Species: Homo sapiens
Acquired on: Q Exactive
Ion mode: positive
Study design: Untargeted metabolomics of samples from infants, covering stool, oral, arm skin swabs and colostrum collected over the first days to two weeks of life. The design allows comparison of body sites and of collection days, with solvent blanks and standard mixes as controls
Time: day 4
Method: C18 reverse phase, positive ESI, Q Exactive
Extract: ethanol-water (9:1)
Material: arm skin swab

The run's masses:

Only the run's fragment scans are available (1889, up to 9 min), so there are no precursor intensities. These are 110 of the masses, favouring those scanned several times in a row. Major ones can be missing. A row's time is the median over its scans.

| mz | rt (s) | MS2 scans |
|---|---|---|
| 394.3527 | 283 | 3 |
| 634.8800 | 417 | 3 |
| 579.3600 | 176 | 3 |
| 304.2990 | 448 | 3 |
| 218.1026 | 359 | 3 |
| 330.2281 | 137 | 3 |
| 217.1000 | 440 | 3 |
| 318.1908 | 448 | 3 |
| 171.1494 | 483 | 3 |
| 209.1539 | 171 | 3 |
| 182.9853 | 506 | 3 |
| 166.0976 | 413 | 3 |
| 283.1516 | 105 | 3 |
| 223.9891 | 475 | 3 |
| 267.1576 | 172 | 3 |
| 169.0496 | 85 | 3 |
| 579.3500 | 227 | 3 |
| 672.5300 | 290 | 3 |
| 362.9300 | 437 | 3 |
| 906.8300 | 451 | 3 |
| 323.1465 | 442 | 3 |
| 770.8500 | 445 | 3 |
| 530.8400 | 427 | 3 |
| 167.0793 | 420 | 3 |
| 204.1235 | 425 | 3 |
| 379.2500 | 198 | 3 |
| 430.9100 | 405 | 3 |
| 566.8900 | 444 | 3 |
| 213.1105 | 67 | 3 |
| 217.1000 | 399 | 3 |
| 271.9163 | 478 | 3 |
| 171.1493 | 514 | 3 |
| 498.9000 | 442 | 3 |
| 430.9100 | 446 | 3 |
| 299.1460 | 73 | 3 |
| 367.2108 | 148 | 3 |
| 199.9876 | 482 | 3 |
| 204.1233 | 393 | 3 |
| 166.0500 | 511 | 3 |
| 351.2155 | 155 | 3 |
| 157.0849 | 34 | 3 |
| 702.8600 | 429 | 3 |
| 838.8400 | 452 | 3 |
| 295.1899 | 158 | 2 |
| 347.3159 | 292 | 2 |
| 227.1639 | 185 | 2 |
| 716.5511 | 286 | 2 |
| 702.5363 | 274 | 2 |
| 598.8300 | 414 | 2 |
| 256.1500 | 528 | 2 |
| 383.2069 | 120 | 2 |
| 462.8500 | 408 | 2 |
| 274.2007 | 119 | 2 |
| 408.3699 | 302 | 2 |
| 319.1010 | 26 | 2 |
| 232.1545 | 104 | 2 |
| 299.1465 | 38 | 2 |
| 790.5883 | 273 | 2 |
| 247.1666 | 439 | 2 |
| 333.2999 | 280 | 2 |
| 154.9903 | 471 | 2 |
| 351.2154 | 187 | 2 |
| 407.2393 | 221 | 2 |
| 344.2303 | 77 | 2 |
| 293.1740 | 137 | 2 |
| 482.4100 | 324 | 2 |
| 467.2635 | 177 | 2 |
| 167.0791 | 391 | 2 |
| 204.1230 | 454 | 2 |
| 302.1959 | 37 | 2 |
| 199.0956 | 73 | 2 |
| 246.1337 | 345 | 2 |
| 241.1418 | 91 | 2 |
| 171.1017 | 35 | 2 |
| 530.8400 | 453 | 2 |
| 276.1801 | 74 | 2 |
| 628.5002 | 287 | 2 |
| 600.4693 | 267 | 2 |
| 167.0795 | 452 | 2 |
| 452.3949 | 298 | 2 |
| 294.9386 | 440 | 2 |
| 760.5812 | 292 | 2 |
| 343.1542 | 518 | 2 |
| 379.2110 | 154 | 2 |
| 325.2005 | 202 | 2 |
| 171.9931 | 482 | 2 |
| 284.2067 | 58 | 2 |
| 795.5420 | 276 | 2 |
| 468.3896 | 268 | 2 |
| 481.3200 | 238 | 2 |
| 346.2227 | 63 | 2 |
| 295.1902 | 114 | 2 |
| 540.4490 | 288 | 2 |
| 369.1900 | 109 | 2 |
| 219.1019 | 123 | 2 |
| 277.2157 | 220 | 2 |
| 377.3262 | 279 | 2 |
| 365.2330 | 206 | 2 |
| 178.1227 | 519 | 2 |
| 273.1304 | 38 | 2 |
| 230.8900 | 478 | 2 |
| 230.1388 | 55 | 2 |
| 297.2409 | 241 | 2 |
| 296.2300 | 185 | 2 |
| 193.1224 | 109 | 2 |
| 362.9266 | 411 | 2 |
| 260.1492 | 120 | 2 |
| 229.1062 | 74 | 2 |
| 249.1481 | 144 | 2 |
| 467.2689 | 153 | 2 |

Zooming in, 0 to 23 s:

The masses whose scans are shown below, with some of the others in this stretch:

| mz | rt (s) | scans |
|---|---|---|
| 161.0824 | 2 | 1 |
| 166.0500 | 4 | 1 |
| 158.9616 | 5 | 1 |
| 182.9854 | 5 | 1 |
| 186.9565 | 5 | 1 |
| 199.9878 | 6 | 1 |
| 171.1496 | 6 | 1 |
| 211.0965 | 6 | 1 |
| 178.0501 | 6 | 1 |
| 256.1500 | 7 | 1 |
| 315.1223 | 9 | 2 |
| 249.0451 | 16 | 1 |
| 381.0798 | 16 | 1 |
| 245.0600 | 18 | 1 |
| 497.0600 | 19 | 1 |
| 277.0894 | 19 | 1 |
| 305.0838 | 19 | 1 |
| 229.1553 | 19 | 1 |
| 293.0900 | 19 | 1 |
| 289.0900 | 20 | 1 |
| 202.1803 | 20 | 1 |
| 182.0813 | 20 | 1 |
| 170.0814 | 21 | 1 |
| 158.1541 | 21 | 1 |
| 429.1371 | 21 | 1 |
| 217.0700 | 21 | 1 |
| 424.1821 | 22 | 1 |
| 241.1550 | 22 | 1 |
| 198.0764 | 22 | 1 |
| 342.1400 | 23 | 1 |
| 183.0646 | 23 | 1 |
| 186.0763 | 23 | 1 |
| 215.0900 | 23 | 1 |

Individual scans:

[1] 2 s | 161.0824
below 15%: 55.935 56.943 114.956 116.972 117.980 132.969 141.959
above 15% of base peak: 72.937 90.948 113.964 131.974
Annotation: Likely inorganic or metal-containing ion.

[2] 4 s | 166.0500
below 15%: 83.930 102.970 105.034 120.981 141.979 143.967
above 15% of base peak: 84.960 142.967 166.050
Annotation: Tentative composition C8H8NO3+. This scan alone may not settle the call. Some main peaks are unassigned, so the spectrum may be mixed.

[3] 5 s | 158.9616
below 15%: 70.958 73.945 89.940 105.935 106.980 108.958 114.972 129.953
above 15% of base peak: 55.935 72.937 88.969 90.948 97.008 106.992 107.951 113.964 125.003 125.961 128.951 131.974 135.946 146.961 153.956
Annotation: Likely salt cluster ion.

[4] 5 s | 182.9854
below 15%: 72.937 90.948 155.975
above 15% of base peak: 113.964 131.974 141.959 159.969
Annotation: Likely inorganic or metal-containing ion.

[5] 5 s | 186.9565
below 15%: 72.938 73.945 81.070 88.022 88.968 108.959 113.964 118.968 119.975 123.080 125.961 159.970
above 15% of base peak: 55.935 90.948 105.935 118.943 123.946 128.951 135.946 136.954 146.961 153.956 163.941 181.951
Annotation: Likely inorganic or metal-containing ion.

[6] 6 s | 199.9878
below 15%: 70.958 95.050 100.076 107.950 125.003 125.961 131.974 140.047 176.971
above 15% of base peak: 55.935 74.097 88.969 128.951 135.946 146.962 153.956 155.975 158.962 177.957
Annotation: Likely iron adduct ion: FeC5H8N2O3+.

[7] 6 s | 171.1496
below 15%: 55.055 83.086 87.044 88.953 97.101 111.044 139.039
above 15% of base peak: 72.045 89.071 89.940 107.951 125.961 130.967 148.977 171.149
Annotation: Tentative composition C9H19N2O+. Some main peaks are unassigned, so the spectrum may be mixed.

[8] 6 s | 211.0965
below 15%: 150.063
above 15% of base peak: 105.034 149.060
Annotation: [M+H]+ of C11H14O4; a weak lead is 2-(2-Hydroxyethoxy)ethyl benzoate, O=C(OCCOCCO)c1ccccc1 or something close to it. Class: Benzene and substituted derivatives.
Structure candidates for C11H14O4 [M+H]+, most likely first:
2-(2-Hydroxyethoxy)ethyl benzoate, O=C(OCCOCCO)c1ccccc1: 0.44
none of these: 0.56
Peak assignments:
m/z 105.034 C7H5O+
m/z 149.060 C9H9O2+

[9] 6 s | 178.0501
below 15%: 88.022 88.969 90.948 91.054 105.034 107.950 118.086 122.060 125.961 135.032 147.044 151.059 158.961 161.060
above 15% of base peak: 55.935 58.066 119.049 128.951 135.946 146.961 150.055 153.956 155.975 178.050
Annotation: Tentative composition C9H8NO3+.

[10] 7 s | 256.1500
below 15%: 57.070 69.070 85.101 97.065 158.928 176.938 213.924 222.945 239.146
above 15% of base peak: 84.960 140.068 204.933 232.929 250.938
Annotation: Small ions: 57.070 C4H9+. Formula: undetermined. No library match.

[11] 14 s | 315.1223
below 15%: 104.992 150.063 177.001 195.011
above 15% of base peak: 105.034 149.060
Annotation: [M+H]+ of C18H18O5, probably Diethylene glycol dibenzoate, O=C(OCCOCCOC(=O)c1ccccc1)c1ccccc1. This scan alone may not settle the call.
Structure candidates for C18H18O5 [M+H]+, most likely first:
Diethylene glycol dibenzoate, O=C(OCCOCCOC(=O)c1ccccc1)c1ccccc1: 0.72
none of these: 0.28
Peak assignments:
m/z 105.034 C7H5O+ benzoyl
m/z 149.060 C9H9O2+ (piece *CCOC(=O)c1ccccc1)

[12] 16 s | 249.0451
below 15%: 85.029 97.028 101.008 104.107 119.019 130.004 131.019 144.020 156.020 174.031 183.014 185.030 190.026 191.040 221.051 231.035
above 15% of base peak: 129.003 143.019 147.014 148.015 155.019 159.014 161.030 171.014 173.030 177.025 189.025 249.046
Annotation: Mass differences fit CO to 221.051, C2H4O2 to 189.025. Formula: undetermined. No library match.

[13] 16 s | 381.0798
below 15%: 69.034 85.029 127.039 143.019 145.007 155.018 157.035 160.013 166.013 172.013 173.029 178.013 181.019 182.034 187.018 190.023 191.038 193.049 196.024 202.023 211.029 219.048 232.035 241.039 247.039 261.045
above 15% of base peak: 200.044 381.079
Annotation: Tentative composition C15H18NaO10+. This scan alone may not settle the call.
Peak assignments:
m/z 69.034 C4H5O+
m/z 85.029 C4H5O2+
m/z 127.039 C6H7O3+
m/z 160.013 C7H5NaO3+•
m/z 172.013 C8H5NaO3+•
m/z 193.049 C10H9O4+
m/z 200.044 C10H9NaO3+•
m/z 202.023 C9H7NaO4+•
m/z 219.048 C6H12NaO7+
m/z 232.035 C10H9NaO5+•
m/z 381.079 C15H18NaO10+ precursor

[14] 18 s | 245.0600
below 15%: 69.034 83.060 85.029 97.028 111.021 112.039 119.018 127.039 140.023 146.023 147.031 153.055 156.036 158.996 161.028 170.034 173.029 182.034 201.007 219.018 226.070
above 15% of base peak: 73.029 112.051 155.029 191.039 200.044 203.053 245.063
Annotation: Small ions: 127.039 C6H7O3+, 112.039 C5H6NO2+, 85.029 C4H5O2+, 83.060 C4H7N2+, 73.029 C3H5O2+, 69.034 C4H5O+. Formula: undetermined. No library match.

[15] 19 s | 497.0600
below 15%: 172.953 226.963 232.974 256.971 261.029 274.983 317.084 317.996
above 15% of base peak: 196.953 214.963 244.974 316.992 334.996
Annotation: Likely inorganic or metal-containing ion.

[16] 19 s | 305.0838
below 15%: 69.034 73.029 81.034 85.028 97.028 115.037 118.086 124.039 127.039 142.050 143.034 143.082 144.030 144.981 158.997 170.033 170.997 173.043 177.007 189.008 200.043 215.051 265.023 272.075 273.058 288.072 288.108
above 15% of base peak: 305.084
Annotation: Ion C10H18NaO9+, likely [M+Na]+ of C10H18O9; structure open.

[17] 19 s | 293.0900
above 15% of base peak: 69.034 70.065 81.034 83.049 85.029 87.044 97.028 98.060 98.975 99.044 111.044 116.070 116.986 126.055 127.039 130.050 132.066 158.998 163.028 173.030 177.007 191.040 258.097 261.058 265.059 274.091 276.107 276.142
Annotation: Mass differences fit C2H4 to 265.059. Small ions: 132.066 C5H10NO3+, 130.050 C5H8NO3+, 126.055 C6H8NO2+, 116.070 C5H10NO2+, 87.044 C4H7O2+, 85.029 C4H5O2+, 70.065 C4H8N+, 69.034 C4H5O+. Formula: undetermined. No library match.

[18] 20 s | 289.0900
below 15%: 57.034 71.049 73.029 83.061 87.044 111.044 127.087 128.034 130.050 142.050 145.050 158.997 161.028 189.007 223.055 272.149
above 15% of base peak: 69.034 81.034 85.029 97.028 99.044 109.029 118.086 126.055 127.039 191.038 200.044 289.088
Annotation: Small ions: 130.050 C5H8NO3+, 128.034 C5H6NO3+, 118.086 C5H12NO2+, 87.044 C4H7O2+, 85.029 C4H5O2+, 83.061 C4H7N2+, 81.034 C5H5O+, 73.029 C3H5O2+, 69.034 C4H5O+, 57.034 C3H5O+. Formula: undetermined. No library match.

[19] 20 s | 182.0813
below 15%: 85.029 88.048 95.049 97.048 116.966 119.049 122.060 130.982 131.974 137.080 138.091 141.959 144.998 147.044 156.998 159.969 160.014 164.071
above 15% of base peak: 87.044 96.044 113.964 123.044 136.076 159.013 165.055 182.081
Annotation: [M+H]+ of C9H11NO3; best candidate, uncertain: Tyrosine, NC(Cc1ccc(O)cc1)C(=O)O.
Structure candidates for C9H11NO3 [M+H]+, most likely first:
Tyrosine, NC(Cc1ccc(O)cc1)C(=O)O: 0.65
none of these: 0.35
Peak assignments:
m/z 85.029 C4H5O2+
m/z 87.044 C4H7O2+
m/z 95.049 C6H7O+
m/z 96.044 C5H6NO+
m/z 119.049 C8H7O+
m/z 122.060 C7H8NO+
m/z 123.044 C7H7O2+
m/z 136.076 C8H10NO+
m/z 138.091 C8H12NO+
m/z 147.044 C9H7O2+
m/z 164.071 C9H10NO2+
m/z 165.055 C9H9O3+
m/z 182.081 C9H12NO3+ precursor

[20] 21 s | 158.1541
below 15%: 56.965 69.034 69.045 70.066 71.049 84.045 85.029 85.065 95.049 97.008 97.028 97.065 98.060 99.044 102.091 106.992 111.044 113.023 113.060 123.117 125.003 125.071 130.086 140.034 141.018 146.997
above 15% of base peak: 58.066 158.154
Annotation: Ion C9H20NO+, likely [M+H]+ of C9H19NO; structure open.

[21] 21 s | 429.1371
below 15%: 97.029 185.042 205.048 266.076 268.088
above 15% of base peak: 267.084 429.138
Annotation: [M+Na]+ of C17H26O11; a weak lead is COc1cc(C(O)C(O)CO)cc(OC)c1OC1OC(CO)C(O)C(O)C1O or something close to it.
Peak assignments:
m/z 97.029 C5H5O2+
m/z 185.042 C6H10NaO5+
m/z 205.048 C9H10NaO4+
m/z 266.076 C11H15NaO6+•
m/z 267.084 C11H16NaO6+
m/z 429.138 C17H26NaO11+ precursor

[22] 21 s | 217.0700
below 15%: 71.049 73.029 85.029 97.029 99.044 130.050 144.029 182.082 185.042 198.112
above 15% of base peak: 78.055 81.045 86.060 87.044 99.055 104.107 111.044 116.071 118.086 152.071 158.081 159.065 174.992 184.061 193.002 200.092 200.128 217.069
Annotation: Mass differences fit C5H8O4 to 85.029. Small ions: 111.044 C6H7O2+, 99.055 C4H7N2O+, 97.029 C5H5O2+, 87.044 C4H7O2+, 86.060 C4H8NO+, 85.029 C4H5O2+, 81.045 C4H5N2+, 78.055 C2H8NO2+, 73.029 C3H5O2+, 71.049 C4H7O+. Formula: undetermined. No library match.

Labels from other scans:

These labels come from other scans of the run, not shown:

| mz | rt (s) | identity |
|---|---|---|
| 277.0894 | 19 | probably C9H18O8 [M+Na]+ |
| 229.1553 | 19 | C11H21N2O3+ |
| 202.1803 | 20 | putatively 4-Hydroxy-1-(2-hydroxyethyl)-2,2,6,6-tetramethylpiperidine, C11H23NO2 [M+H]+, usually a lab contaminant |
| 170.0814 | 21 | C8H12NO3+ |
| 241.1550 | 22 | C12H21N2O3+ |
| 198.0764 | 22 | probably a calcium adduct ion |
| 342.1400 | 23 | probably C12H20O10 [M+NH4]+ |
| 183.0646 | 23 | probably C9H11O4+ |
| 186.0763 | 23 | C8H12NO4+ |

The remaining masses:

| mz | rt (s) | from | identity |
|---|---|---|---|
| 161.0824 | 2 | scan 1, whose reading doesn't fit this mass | unknown |
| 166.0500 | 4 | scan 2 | tentatively C8H8NO3+ (the spectrum may be mixed) |
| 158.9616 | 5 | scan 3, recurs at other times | probably a salt cluster ion (perhaps background, or a peak's tail) |
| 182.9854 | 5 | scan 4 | probably an inorganic or metal-containing ion |
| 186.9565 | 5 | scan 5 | probably an inorganic or metal-containing ion |
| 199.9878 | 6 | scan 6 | probably an iron adduct ion |
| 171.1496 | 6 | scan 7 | tentatively C9H19N2O+ (the spectrum may be mixed) |
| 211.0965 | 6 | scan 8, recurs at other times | tentatively 2-(2-Hydroxyethoxy)ethyl benzoate or an isomer, C11H14O4 [M+H]+, usually a lab contaminant (perhaps background, or a peak's tail) |
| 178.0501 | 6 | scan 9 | tentatively C9H8NO3+ |
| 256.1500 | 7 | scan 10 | unknown |
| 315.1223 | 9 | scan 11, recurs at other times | likely Diethylene glycol dibenzoate, C18H18O5 [M+H]+, usually a lab contaminant (perhaps background, or a peak's tail) |
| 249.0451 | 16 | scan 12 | unknown |
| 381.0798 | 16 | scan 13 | tentatively C15H18NaO10+ |
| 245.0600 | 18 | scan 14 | unknown |
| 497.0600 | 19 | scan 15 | probably an inorganic or metal-containing ion |
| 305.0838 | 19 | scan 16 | probably C10H18O9 [M+Na]+ |
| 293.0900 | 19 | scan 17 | unknown |
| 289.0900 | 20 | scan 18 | unknown |
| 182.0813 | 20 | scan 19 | tentatively Tyrosine, C9H11NO3 [M+H]+ |
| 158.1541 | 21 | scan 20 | probably C9H19NO [M+H]+ |
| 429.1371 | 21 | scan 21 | tentatively COc1cc(C(O)C(O)CO)cc(OC)c1OC1OC(CO)C(O)C(O)C1O or an isomer, C17H26O11 [M+Na]+ |
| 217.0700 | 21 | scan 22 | unknown |
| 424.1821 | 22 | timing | probably [M+NH4]+ of the molecule that gives 429.1371 (C17H26O11) |
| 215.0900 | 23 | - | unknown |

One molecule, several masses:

- At 21 s, 2 masses probably come from one molecule, tentatively COc1cc(C(O)C(O)CO)cc(OC)c1OC1OC(CO)C(O)C(O)C1O or an isomer (C17H26O11): 429.1371 [M+Na]+ and 424.1821 [M+NH4]+.